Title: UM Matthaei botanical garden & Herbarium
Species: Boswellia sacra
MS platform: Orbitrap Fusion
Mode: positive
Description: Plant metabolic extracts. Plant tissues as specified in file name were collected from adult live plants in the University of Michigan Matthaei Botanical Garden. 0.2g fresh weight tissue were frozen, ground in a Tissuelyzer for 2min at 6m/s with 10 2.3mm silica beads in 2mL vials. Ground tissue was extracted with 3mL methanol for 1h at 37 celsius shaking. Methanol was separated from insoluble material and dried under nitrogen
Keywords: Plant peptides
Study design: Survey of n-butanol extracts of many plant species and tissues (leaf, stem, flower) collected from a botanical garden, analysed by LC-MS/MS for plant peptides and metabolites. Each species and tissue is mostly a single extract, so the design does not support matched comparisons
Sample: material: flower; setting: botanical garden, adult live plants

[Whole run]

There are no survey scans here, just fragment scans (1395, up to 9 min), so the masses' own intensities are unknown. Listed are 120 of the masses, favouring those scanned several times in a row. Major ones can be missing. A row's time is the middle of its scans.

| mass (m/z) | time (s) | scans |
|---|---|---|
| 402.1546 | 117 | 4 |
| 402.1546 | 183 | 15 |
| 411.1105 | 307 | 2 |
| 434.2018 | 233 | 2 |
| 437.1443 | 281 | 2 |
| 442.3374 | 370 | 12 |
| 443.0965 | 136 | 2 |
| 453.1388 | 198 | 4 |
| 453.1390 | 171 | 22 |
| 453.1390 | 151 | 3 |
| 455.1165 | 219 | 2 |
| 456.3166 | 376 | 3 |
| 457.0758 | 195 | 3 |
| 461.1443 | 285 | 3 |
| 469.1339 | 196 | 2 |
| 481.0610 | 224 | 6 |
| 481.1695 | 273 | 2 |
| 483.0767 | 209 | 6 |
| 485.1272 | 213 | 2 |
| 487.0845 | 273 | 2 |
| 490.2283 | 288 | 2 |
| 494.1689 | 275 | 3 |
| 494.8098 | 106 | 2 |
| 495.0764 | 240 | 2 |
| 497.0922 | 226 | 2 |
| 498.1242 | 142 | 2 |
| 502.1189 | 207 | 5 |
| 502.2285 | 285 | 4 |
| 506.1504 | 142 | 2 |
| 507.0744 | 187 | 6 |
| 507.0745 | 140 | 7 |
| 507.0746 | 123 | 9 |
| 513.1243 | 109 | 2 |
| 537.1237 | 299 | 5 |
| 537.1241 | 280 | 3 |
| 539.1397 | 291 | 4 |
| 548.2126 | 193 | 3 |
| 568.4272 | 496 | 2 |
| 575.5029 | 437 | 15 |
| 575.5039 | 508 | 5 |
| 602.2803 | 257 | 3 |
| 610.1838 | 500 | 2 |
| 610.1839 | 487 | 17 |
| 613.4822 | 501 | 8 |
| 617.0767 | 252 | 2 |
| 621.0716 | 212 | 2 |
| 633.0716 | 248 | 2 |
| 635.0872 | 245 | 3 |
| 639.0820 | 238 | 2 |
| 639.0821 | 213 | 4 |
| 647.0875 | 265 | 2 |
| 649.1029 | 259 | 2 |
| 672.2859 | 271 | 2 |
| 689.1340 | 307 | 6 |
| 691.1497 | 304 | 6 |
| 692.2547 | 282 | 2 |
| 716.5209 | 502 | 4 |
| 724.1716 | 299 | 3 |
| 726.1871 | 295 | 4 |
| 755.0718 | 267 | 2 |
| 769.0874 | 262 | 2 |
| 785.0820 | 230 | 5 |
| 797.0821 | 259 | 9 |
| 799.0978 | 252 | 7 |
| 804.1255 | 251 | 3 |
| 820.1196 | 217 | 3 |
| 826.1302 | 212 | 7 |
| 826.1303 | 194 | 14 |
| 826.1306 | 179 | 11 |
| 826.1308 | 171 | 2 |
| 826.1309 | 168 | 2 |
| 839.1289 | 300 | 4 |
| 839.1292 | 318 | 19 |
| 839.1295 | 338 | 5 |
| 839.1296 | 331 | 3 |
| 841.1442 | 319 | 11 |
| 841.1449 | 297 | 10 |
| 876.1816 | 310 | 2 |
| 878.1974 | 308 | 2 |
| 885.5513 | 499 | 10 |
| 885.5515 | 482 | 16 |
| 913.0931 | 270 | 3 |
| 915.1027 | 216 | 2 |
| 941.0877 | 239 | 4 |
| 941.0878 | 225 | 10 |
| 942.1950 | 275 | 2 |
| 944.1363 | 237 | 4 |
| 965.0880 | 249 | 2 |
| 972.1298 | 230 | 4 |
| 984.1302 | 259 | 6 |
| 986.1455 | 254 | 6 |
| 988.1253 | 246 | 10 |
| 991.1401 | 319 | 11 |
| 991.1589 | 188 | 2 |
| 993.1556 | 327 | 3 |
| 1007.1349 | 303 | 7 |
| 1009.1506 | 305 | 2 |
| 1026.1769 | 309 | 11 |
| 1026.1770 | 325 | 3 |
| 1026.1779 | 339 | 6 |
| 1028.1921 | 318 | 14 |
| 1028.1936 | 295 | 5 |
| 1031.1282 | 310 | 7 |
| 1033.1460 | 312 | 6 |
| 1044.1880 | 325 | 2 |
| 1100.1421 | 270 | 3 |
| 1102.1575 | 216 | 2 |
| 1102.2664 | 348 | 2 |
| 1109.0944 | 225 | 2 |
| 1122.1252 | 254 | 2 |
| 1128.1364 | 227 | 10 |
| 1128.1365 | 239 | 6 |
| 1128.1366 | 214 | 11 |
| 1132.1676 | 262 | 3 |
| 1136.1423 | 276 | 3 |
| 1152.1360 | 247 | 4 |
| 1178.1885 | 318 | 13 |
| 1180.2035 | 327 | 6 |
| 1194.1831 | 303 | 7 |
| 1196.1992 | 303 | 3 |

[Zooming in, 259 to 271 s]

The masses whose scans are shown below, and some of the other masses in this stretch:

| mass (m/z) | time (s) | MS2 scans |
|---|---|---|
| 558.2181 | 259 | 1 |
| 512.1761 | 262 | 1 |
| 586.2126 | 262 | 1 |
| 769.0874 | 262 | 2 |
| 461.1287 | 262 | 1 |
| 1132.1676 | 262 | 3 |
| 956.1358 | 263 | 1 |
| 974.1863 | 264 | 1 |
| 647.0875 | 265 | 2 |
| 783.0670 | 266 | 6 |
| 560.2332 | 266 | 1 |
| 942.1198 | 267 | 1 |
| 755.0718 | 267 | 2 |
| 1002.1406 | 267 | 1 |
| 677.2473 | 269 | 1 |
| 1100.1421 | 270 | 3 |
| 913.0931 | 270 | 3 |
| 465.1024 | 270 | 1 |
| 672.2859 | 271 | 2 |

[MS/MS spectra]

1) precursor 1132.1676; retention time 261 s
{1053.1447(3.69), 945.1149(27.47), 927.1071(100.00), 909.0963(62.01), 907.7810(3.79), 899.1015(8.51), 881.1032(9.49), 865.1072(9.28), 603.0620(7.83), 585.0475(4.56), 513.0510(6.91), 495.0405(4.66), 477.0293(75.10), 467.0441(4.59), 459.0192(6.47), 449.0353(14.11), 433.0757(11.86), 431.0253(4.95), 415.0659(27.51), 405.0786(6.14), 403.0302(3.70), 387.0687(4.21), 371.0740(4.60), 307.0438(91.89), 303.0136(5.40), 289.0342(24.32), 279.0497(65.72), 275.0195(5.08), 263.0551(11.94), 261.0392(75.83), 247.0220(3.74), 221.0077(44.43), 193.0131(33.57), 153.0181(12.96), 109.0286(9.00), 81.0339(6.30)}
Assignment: Low-mass fragments fit 109.0286 C6H5O2+, 81.0339 C5H5O+. Formula: undetermined. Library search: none.

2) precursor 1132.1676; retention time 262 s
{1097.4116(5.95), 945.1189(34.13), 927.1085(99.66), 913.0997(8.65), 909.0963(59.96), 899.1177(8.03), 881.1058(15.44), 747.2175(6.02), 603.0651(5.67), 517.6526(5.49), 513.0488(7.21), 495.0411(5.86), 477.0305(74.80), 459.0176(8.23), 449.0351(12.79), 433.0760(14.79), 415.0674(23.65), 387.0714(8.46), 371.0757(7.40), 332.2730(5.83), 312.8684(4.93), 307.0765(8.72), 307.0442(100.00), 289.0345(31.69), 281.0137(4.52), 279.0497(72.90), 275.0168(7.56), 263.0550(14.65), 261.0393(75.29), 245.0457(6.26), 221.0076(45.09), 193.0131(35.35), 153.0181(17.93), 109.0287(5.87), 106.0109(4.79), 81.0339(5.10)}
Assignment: Low-mass fragments fit 109.0287 C6H5O2+, 81.0339 C5H5O+. Formula: undetermined. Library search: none.

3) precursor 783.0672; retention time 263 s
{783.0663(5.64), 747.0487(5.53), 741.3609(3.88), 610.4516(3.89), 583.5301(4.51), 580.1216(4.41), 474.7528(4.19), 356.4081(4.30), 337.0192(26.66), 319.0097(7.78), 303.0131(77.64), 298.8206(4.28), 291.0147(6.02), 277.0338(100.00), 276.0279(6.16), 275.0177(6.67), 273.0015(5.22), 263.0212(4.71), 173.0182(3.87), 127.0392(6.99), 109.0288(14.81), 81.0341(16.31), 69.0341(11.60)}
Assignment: Likely formula C34H22O22 ([M+H]+, ion C34H23O22+). (p = 0.71).
Peak assignments: 783.0663 precursor; 747.0487 C34H19O20+ (2 H2O lost); 337.0192 C14H9O10+; 277.0338 C13H9O7+; 275.0177 C13H7O7+; 109.0288 C6H5O2+; 81.0341 C5H5O+; 69.0341 C4H5O+

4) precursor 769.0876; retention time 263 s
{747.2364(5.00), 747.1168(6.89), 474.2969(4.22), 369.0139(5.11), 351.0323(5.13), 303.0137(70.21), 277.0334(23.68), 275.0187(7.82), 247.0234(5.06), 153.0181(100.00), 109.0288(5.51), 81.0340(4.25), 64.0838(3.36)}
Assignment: Composition C34H25O21+; not identified further. (p = 0.98). Class: Tannins.
Peak assignments: 277.0334 C13H9O7+; 275.0187 C13H7O7+; 247.0234 C12H7O6+; 153.0181 C7H5O4+; 109.0288 C6H5O2+; 81.0340 C5H5O+

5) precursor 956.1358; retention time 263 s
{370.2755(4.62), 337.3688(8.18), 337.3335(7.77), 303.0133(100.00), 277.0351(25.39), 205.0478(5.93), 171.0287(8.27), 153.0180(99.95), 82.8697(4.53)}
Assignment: Tentatively Tellimagrandin II, O=C(OC1OC2COC(=O)c3cc(O)c(O)c(O)c3-c3c(cc(O)c(O)c3O)C(=O)OC2C(OC(=O)c2cc(O)c(O)c(O)c2)C1OC(=O)c1cc(O)c(O)c(O)c1)c1cc(O)c(O)c(O)c1 or a related isomer (C41H30O26, [M+NH4]+). (p = 0.52). Class: Tannins.
Possible structures for C41H30O26 [M+NH4]+ (probability): Tellimagrandin II, O=C(OC1OC2COC(=O)c3cc(O)c(O)c(O)c3-c3c(cc(O)c(O)c3O)C(=O)OC2C(OC(=O)c2cc(O)c(O)c(O)c2)C1OC(=O)c1cc(O)c(O)c(O)c1)c1cc(O)c(O)c(O)c1 33%; Nupharin A, O=C(OCC1OC(OC(=O)c2cc(O)c(O)c(O)c2)C(OC(=O)c2cc(O)c(O)c(O)c2)C2OC(=O)c3cc(O)c(O)c(O)c3-c3c(cc(O)c(O)c3O)C(=O)OC12)c1cc(O)c(O)c(O)c1 17%; Punicafolin, O=C(OC1OC2COC(=O)c3cc(O)c(O)c(O)c3-c3c(cc(O)c(O)c3O)C(=O)OC(C2OC(=O)c2cc(O)c(O)c(O)c2)C1OC(=O)c1cc(O)c(O)c(O)c1)c1cc(O)c(O)c(O)c1 5%; O=C1C(O)=CC2C(=O)OC3C(OC(=O)c4cc(O)c(O)c(O)c4)OC(COC(=O)c4cc(O)c(O)c(O)c4)C(OC(=O)c4cc(O)c(O)c(O)c4C2=C1O)C3OC(=O)c1cc(O)c(O)c(O)c1 4%; other 41%
Peak assignments: 277.0351 C13H9O7+; 171.0287 C7H7O5+; 153.0180 C7H5O4+

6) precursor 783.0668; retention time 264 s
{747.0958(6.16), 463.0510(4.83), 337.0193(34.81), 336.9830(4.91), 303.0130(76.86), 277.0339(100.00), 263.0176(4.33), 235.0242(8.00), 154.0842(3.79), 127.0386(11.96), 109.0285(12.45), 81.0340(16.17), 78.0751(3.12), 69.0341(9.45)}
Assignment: Likely formula C34H22O22 ([M+H]+, ion C34H23O22+). (p = 0.71). Class: Tannins.
Peak assignments: 463.0510 C20H15O13+; 337.0193 C14H9O10+; 277.0339 C13H9O7+; 235.0242 C11H7O6+; 109.0285 C6H5O2+; 81.0340 C5H5O+; 69.0341 C4H5O+

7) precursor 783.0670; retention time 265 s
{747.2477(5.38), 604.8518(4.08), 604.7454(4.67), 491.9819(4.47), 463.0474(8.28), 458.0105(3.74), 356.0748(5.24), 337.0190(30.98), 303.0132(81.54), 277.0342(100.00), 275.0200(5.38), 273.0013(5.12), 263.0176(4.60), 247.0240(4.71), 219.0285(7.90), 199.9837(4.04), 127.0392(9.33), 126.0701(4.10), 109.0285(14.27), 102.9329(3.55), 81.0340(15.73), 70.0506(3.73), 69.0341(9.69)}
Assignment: Likely formula C34H22O22 ([M+H]+, ion C34H23O22+). (p = 0.71). Class: Tannins.
Peak assignments: 337.0190 C14H9O10+; 277.0342 C13H9O7+; 263.0176 C12H7O7+; 247.0240 C12H7O6+; 219.0285 C11H7O5+; 109.0285 C6H5O2+; 81.0340 C5H5O+; 69.0341 C4H5O+

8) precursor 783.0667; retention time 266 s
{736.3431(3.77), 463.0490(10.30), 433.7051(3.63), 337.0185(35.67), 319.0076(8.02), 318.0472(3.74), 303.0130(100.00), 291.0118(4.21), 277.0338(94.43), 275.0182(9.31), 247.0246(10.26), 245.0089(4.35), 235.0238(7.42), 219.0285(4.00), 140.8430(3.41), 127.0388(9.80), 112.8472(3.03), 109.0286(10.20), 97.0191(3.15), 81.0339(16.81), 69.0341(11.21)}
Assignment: Likely formula C34H22O22 ([M+H]+, ion C34H23O22+). (p = 0.72). Class: Tannins.
Peak assignments: 463.0490 C20H15O13+; 337.0185 C14H9O10+; 277.0338 C13H9O7+; 275.0182 C13H7O7+; 247.0246 C12H7O6+; 235.0238 C11H7O6+; 109.0286 C6H5O2+; 81.0339 C5H5O+; 69.0341 C4H5O+

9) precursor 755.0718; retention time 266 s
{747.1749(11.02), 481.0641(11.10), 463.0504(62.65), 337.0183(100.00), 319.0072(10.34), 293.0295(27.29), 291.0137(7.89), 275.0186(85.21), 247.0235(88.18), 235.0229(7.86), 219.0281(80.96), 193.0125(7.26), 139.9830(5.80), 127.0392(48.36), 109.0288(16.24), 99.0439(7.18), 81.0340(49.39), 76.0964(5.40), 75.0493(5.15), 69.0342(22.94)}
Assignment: Formula candidates: C33H23O21+, score 0.87. If right, neutral C33H22O21, [M+H]+. If C33H23O21+: assigned product ions: 463.0504 C20H15O13+, 337.0183 C14H9O10+, 293.0295 C13H9O8+, 291.0137 C13H7O8+, 275.0186 C13H7O7+, 247.0235 C12H7O6+, 235.0229 C11H7O6+, 219.0281 C11H7O5+, 193.0125 C9H5O5+, 109.0288 C6H5O2+, 99.0439 C5H7O2+, 81.0340 C5H5O+, 69.0342 C4H5O+. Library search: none.

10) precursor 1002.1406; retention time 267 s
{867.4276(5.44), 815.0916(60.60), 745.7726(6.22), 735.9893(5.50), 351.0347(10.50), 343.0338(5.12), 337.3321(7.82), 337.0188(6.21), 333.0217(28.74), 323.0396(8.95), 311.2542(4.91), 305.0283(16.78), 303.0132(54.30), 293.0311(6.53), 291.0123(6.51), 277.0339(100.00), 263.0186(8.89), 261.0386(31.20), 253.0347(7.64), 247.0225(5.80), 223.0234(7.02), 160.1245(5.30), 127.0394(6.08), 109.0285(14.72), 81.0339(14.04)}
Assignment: Likely formula C42H32O28 ([M+NH4]+, ion C42H36NO28+). (p = 0.73). Class: Tannins.
Peak assignments: 815.0916 C35H27O23+; 735.9893 C27H14NO24+; 351.0347 C15H11O10+; 337.0188 C14H9O10+; 323.0396 C14H11O9+; 305.0283 C14H9O8+; 277.0339 C13H9O7+; 263.0186 C12H7O7+; 261.0386 C13H9O6+; 253.0347 C11H9O7+; 223.0234 C10H7O6+; 109.0285 C6H5O2+; 81.0339 C5H5O+

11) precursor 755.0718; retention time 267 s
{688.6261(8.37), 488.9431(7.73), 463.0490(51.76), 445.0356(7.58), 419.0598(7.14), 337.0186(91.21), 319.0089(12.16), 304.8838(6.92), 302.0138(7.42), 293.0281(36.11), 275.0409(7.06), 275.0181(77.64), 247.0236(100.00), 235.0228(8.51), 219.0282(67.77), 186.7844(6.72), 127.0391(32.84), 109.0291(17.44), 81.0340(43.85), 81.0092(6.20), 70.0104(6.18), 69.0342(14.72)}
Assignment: Low-mass fragments fit 81.0340 C5H5O+. Formula: undetermined. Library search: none.

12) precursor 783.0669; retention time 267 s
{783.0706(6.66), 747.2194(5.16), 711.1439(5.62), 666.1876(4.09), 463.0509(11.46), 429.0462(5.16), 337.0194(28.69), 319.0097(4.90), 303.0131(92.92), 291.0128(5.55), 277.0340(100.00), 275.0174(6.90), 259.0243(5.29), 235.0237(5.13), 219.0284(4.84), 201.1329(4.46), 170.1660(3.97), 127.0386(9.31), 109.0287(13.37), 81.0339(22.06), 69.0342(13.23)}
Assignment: Composition C34H23O22+; not identified further. (p = 0.99). Class: Tannins.
Peak assignments: 783.0706 precursor; 463.0509 C20H15O13+; 429.0462 C20H13O11+; 337.0194 C14H9O10+; 291.0128 C13H7O8+; 277.0340 C13H9O7+; 259.0243 C13H7O6+; 235.0237 C11H7O6+; 219.0284 C11H7O5+; 109.0287 C6H5O2+; 81.0339 C5H5O+; 69.0342 C4H5O+

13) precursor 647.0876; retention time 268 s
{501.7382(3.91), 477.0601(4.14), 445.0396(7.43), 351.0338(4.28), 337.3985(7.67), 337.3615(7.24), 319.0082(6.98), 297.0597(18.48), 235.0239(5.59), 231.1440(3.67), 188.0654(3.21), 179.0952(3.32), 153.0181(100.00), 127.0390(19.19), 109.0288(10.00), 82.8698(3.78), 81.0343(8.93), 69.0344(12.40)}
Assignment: Composition C28H23O18+; not identified further. (p = 0.98).
Peak assignments: 445.0396 C20H13O12+; 351.0338 C15H11O10+; 297.0597 C13H13O8+; 235.0239 C11H7O6+; 153.0181 C7H5O4+; 109.0288 C6H5O2+; 81.0343 C5H5O+; 69.0344 C4H5O+

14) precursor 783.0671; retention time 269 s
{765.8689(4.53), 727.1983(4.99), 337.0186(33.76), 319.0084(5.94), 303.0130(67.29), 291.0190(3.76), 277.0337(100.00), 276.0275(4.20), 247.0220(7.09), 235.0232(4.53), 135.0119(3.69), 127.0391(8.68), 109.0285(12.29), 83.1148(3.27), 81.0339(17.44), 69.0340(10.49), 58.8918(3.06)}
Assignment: Likely formula C34H22O22 ([M+H]+, ion C34H23O22+). (p = 0.71). Class: Tannins.
Peak assignments: 337.0186 C14H9O10+; 277.0337 C13H9O7+; 235.0232 C11H7O6+; 109.0285 C6H5O2+; 81.0339 C5H5O+; 69.0340 C4H5O+

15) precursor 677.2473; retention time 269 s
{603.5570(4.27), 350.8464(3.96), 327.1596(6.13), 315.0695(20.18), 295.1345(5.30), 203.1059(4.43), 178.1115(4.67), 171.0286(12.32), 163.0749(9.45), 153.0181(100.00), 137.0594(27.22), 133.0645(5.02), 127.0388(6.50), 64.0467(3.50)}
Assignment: Likely formula C33H40O15 ([M+H]+, ion C33H41O15+). (p = 0.98). Class: Lignan glycosides.
Possible structures for C33H40O15 [M+H]+ (probability): COc1cc(CC(CO)C(CO)Cc2ccc(OC3OC(COC(=O)c4cc(O)c(O)c(O)c4)C(O)C(O)C3O)c(OC)c2)ccc1O (in silico) 11%; COc1cc(CC(CO)C(COC2OC(COC(=O)c3cc(O)c(O)c(O)c3)C(O)C(O)C2O)Cc2ccc(O)c(OC)c2)ccc1O (in silico) 3%; other 86%
Peak assignments: 327.1596 C20H23O4+; 203.1059 C13H15O2+; 171.0286 C7H7O5+; 163.0749 C10H11O2+; 153.0181 C7H5O4+; 137.0594 C8H9O2+; 133.0645 C9H9O+

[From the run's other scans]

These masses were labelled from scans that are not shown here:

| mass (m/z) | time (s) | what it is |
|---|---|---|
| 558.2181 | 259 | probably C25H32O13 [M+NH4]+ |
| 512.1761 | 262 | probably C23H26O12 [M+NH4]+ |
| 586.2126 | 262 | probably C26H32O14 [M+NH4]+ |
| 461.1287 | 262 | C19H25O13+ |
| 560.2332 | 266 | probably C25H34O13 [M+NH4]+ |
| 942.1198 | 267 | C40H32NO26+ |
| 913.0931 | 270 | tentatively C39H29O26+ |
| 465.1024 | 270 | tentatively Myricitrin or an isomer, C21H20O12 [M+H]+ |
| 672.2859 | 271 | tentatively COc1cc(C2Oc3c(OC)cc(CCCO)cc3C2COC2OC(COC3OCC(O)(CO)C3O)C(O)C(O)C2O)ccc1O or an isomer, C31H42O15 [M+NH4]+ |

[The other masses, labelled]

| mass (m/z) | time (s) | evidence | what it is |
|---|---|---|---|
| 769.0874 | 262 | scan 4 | C34H25O21+ |
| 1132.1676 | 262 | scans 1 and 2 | no label |
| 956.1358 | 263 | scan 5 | tentatively Tellimagrandin II or an isomer, C41H30O26 [M+NH4]+ |
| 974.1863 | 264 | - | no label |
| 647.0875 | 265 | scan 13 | C28H23O18+ |
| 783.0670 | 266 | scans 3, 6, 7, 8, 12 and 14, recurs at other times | probably C34H22O22 [M+H]+ (perhaps background, or a peak's tail) |
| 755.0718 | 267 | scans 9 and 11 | no label |
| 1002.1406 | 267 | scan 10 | probably C42H32O28 [M+NH4]+ |
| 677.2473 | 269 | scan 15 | probably C33H40O15 [M+H]+ |
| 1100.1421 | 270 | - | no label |